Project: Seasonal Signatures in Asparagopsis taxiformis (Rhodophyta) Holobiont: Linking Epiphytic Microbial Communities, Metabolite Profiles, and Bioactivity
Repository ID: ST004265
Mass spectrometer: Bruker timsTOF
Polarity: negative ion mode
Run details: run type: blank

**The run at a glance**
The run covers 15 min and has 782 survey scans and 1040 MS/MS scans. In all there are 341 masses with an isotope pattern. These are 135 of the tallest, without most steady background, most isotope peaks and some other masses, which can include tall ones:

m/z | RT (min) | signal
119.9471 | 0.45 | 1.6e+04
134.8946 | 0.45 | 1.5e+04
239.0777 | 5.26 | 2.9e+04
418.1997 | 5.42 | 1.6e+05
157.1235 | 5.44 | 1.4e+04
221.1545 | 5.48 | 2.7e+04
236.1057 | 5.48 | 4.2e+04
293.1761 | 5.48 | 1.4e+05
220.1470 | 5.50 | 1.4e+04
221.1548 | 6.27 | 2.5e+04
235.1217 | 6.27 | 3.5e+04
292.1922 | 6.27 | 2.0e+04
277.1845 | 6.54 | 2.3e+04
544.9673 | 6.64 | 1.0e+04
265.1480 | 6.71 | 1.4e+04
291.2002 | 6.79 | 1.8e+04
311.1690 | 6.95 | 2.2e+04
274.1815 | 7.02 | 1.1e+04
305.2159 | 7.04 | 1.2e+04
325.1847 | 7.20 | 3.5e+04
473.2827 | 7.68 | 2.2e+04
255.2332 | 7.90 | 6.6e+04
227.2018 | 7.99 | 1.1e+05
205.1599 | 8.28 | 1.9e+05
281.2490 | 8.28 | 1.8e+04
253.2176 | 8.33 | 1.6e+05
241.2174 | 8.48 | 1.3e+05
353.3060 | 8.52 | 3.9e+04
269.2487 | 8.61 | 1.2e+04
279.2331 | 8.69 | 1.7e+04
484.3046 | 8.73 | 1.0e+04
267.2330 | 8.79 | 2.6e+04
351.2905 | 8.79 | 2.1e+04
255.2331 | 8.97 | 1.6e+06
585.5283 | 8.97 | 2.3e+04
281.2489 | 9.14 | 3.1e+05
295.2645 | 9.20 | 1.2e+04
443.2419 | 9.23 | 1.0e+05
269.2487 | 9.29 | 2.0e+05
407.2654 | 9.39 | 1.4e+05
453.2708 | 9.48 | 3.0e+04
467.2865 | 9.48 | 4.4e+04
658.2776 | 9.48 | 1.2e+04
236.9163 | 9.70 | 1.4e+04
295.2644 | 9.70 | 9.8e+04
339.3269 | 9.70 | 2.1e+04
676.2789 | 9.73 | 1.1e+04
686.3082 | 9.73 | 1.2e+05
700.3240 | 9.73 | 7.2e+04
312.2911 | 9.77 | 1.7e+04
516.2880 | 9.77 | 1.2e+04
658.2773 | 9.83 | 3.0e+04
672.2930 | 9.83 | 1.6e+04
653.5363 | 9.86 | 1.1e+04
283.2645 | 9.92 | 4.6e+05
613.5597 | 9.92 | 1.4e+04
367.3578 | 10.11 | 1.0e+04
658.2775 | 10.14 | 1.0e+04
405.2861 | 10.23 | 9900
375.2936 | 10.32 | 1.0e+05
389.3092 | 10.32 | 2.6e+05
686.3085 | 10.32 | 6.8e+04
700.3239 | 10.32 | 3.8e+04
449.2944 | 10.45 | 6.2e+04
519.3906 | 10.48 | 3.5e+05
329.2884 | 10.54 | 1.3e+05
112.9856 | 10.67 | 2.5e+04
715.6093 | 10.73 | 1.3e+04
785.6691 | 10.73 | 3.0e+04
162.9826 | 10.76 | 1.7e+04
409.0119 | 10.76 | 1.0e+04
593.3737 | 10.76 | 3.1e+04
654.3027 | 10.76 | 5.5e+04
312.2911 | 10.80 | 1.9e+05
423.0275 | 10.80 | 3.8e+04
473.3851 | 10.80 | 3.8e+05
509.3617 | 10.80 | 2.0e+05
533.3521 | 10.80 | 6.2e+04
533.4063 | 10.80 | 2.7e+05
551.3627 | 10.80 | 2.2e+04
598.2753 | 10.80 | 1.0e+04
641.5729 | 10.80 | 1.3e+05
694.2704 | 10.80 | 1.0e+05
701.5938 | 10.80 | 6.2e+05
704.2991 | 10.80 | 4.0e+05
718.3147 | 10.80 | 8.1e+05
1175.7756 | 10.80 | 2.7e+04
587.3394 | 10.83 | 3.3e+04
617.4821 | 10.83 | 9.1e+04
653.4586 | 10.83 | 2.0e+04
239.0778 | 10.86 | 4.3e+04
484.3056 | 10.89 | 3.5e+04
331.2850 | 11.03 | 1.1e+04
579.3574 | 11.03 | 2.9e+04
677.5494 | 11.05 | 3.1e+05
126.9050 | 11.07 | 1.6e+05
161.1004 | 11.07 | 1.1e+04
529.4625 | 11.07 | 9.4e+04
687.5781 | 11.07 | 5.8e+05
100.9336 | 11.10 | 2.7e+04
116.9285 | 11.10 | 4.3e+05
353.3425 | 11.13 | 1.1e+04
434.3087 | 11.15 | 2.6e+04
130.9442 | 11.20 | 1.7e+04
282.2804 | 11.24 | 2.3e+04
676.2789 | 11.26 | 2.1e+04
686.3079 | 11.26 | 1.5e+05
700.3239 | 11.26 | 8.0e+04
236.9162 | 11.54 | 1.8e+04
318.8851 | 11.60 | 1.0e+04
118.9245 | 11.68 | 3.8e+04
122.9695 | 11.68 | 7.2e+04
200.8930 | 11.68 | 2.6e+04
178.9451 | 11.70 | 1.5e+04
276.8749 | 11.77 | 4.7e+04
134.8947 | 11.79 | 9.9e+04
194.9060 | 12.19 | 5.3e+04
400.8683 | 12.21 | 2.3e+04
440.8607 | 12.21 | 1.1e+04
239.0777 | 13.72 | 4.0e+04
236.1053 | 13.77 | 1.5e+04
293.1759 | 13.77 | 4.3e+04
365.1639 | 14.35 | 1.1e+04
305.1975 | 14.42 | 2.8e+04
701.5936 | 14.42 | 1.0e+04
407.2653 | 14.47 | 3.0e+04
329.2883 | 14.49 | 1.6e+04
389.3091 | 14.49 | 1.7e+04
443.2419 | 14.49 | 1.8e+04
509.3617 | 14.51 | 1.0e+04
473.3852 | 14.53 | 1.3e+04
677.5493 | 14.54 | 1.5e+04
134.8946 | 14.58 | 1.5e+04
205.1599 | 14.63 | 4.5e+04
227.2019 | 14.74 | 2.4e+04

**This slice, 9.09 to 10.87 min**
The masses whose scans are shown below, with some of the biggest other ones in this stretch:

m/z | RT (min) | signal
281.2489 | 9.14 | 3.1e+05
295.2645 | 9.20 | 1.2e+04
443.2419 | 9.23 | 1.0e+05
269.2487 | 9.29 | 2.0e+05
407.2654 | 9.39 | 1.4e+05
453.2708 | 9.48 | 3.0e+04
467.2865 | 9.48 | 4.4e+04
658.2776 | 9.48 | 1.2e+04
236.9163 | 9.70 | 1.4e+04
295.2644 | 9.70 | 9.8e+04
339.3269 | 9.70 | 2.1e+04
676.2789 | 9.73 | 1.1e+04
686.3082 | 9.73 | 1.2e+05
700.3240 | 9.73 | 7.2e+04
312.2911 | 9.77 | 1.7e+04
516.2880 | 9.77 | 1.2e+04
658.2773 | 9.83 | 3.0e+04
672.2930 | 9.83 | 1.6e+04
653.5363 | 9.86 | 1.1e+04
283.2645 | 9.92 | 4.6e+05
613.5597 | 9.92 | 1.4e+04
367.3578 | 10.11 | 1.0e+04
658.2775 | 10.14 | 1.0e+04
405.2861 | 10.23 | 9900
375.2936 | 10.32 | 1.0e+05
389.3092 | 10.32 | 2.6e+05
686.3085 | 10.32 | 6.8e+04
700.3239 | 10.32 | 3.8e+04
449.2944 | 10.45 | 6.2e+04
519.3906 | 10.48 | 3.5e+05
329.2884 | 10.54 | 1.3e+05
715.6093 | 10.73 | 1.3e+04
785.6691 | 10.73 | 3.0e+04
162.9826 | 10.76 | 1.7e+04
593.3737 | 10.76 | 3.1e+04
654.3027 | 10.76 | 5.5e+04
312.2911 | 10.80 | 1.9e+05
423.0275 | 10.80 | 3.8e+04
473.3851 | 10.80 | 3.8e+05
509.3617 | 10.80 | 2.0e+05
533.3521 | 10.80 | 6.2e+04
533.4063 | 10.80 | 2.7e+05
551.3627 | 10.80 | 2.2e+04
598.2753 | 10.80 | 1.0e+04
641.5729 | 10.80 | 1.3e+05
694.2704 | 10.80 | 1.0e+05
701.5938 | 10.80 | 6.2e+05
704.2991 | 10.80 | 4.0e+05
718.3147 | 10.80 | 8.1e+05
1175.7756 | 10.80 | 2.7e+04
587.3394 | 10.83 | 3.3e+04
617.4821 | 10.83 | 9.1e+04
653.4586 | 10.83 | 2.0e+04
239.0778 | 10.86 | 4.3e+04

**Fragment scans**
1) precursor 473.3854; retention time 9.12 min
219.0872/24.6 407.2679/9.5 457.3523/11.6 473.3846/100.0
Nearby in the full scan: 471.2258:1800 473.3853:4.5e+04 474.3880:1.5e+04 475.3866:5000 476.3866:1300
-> Best ion formula, uncertain: C27H53O6-. Another ion of the same compound would help confirm this.
Fragment ions: 219.0872: C9H15O6-; 457.3523: C26H49O6-; 473.3846: precursor

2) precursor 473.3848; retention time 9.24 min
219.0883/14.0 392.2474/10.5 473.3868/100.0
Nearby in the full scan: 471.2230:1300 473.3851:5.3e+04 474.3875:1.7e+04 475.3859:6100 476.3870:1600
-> Best ion formula, uncertain: C27H53O6-. Another ion of the same compound would help confirm this.
Fragment ions: 219.0883: C9H15O6-; 473.3868: precursor

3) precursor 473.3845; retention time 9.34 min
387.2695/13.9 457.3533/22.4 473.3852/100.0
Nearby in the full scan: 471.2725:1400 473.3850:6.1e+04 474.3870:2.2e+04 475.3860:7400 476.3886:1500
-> Best ion formula, uncertain: C27H53O6-. Another ion of the same compound would help confirm this.
Fragment ions: 457.3533: C26H49O6-; 473.3852: precursor

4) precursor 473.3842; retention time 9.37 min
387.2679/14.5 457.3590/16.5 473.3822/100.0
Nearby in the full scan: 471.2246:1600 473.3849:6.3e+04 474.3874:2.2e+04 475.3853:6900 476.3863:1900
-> Best ion formula, uncertain: C27H53O6-. Another ion of the same compound would help confirm this.

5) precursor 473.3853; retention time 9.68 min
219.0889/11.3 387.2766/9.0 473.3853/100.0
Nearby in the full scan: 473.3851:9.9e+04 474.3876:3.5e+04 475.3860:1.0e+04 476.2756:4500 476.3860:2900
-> Best ion formula, uncertain: C27H53O6-. Another ion of the same compound would help confirm this.

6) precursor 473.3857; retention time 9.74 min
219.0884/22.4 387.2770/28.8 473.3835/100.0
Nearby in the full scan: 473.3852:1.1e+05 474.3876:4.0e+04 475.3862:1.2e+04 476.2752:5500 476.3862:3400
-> Best ion formula, uncertain: C27H53O6-. Another ion of the same compound would help confirm this.
Fragment ions: 219.0884: C9H15O6-; 387.2770: C21H39O6-; 473.3835: precursor

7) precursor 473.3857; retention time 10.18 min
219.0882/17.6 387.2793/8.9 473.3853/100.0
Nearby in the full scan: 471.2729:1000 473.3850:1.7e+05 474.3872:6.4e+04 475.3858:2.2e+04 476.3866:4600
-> Best ion formula, uncertain: C27H53O6-. Another ion of the same compound would help confirm this.
Fragment ions: 219.0882: C9H15O6-; 473.3853: precursor

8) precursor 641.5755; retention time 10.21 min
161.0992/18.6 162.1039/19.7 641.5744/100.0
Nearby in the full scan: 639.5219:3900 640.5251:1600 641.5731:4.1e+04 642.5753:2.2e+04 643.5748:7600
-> Ion formula C39H77O6-; adduct and structure open. A better scan would help confirm this.

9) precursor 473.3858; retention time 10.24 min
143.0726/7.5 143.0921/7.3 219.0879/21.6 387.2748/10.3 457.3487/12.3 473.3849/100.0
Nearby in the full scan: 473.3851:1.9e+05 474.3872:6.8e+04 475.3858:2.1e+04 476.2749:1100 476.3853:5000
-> Best ion formula, uncertain: C27H53O6-. Another ion of the same compound would help confirm this.
Fragment ions: 219.0879: C9H15O6-; 387.2748: C21H39O6-; 473.3849: precursor

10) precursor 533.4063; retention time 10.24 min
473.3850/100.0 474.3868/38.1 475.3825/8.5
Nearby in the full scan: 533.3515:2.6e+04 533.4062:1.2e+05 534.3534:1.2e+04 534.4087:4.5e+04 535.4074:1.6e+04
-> Best ion formula, uncertain: C29H57O8-. Another ion of the same compound would help confirm this.
Fragment ions: 473.3850: C27H53O6-

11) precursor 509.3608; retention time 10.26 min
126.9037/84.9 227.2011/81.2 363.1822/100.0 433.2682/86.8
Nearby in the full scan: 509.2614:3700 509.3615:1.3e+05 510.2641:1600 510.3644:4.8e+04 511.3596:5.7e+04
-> Comes out with scan 10, and the two masses fit one molecule, C27H54O6, as [M+CH3COO]- there and [M+Cl]- here. So this ion is probably C27H54ClO6-.

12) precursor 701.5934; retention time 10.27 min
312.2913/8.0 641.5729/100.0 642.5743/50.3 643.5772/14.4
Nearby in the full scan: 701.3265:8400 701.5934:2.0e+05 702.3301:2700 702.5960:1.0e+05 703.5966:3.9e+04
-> Best ion formula, uncertain: C41H81O8-. Another ion of the same compound would help confirm this.
Fragment ions: 641.5729: C39H77O6-

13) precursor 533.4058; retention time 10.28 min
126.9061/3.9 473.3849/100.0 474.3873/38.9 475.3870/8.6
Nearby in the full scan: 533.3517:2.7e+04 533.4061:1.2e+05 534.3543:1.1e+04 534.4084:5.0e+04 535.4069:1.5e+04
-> Best ion formula, uncertain: C29H57O8-. Another ion of the same compound would help confirm this.
Fragment ions: 473.3849: C27H53O6-

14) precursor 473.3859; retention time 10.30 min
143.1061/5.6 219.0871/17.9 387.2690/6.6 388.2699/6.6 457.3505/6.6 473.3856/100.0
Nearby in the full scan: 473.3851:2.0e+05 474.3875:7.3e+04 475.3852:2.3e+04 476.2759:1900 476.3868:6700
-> Elutes with scan 10, and the two masses fit one molecule, C27H54O6, as [M+CH3COO]- there and [M-H]- here. So this ion is probably C27H53O6-.

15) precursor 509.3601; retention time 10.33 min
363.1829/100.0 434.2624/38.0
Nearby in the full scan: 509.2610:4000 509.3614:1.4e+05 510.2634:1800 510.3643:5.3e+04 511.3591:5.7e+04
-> Elutes with scan 10, and the two masses fit one molecule, C27H54O6, as [M+CH3COO]- there and [M+Cl]- here. The ion is then C27H54ClO6-.

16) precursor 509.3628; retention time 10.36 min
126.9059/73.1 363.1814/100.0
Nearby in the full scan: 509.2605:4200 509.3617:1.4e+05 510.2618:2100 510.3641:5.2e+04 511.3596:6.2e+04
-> Elutes with scan 10, and together they fit one molecule, C27H54O6, as [M+CH3COO]- there and [M+Cl]- here. So this ion is probably C27H54ClO6-.

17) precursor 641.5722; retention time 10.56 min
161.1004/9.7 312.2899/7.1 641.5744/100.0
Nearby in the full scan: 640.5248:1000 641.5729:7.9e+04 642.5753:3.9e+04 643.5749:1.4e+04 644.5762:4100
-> This mass peaks at the same time as that of scan 12, whose fragments include this mass, so it may be a piece formed before the scan. Without that clue: Best ion formula, uncertain: C39H77O6-. A better scan would help confirm this.

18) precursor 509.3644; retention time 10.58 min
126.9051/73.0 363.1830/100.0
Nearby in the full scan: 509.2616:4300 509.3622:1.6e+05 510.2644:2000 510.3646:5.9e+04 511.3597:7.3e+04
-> This mass peaks at the same time as that of scan 10, and together they fit one molecule, C27H54O6, as [M+CH3COO]- there and [M+Cl]- here. Going by this scan only: Best ion formula, uncertain: C33H49O4-. A better scan would help confirm this. Much of the strong signal is not assigned to this ion.

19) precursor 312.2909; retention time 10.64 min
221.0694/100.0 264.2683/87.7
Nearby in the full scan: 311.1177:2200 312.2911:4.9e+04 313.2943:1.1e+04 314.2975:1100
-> Ion formula C19H38NO2-; adduct and structure open. A better scan would help confirm this. Much of the strong signal is not assigned to this ion.

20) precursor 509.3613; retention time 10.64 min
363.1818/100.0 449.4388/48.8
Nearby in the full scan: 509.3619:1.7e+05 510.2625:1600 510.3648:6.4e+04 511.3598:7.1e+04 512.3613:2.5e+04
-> This mass peaks at the same time as that of scan 10, and together they fit one molecule, C27H54O6, as [M+CH3COO]- there and [M+Cl]- here. The ion is then C27H54ClO6-.

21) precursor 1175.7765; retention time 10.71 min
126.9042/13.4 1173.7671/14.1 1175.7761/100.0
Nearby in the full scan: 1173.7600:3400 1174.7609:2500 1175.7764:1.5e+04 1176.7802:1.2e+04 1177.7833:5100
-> Best ion formula, uncertain: C66H112O15P-. A better scan would help confirm this.

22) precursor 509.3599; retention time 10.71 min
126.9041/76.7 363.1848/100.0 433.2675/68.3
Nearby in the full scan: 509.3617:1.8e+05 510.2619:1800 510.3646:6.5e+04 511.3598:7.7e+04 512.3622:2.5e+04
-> This mass peaks at the same time as that of scan 10, and the two masses fit one molecule, C27H54O6, as [M+CH3COO]- there and [M+Cl]- here. That would make the ion C27H54ClO6-.

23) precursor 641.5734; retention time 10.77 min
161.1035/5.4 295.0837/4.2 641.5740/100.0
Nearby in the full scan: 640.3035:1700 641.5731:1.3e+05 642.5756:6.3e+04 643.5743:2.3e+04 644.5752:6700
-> This mass peaks at the same time as that of scan 12, whose fragments include this mass, so it may be a piece formed before the scan. Going by this scan only: Best ion formula, uncertain: C39H77O6-. A better scan would help confirm this.

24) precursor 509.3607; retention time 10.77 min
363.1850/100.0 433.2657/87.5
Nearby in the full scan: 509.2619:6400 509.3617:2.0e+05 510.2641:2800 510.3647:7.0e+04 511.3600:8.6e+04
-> This mass peaks at the same time as that of scan 10, and the two masses fit one molecule, C27H54O6, as [M+CH3COO]- there and [M+Cl]- here. So this ion is probably C27H54ClO6-.

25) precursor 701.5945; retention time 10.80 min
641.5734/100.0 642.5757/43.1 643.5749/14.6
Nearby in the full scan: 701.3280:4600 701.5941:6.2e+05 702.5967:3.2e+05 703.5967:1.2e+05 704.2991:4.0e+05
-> Best ion formula, uncertain: C41H81O8-. Another ion of the same compound would help confirm this.
Fragment ions: 641.5734: C39H77O6-

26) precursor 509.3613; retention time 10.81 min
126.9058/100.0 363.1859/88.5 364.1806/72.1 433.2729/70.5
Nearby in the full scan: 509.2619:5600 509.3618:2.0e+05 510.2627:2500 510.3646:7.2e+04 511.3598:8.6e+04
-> This mass peaks at the same time as that of scan 10, and the two masses fit one molecule, C27H54O6, as [M+CH3COO]- there and [M+Cl]- here. That would make the ion C27H54ClO6-.

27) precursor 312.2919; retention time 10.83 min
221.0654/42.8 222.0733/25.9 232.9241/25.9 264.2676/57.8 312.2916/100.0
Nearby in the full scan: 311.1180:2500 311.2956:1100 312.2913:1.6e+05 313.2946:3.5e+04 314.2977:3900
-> Ion formula C19H38NO2-; adduct and structure open. A better scan would help confirm this.

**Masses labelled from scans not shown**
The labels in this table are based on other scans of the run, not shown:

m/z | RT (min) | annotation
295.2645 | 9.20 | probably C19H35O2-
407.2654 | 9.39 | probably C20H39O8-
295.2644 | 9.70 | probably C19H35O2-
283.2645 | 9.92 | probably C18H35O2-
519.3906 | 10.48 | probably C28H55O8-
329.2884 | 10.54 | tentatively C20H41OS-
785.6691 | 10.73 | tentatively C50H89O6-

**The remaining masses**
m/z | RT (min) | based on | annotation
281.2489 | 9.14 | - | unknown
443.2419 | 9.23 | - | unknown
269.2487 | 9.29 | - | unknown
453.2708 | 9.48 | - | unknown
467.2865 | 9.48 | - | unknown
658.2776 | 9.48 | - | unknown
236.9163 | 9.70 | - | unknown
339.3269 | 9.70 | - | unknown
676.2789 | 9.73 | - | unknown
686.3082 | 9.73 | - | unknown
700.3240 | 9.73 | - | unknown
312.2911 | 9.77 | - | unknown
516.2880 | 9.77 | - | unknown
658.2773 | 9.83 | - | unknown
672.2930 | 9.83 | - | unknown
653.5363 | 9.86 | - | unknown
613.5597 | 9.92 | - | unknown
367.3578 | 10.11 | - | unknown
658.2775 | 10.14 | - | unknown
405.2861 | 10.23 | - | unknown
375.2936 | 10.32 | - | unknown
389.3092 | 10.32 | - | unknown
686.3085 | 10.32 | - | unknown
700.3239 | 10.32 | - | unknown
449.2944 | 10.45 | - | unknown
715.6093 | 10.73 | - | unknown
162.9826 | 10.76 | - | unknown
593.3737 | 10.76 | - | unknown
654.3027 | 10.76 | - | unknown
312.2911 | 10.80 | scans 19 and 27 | probably C19H38NO2- (the spectrum may be mixed)
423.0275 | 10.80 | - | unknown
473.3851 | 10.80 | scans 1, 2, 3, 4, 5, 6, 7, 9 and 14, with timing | probably [M-H]- of the molecule that gives 533.4063 (tentatively C27H54O6)
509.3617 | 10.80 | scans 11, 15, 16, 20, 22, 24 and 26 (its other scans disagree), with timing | probably [M+Cl]- of the molecule that gives 533.4063 (tentatively C27H54O6)
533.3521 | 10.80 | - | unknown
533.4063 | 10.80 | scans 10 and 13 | tentatively C29H57O8-, which with 473.3851 and 509.3617 fits [M+CH3COO]- of C27H54O6
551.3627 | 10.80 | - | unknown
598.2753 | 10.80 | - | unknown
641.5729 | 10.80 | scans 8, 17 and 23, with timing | C39H77O6-, probably an in-source fragment of the molecule that gives 701.5938 (tentatively C41H81O8-)
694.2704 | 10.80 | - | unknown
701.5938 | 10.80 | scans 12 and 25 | tentatively C41H81O8-
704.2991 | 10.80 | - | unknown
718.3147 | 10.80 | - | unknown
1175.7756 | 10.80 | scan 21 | tentatively C66H112O15P-
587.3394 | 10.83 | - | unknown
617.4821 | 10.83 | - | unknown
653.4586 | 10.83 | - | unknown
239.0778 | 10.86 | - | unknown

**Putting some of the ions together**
- At 10.80 min, 3 masses probably come from one molecule, C27H54O6: 533.4063 [M+CH3COO]-, 473.3851 [M-H]- and 509.3617 [M+Cl]-.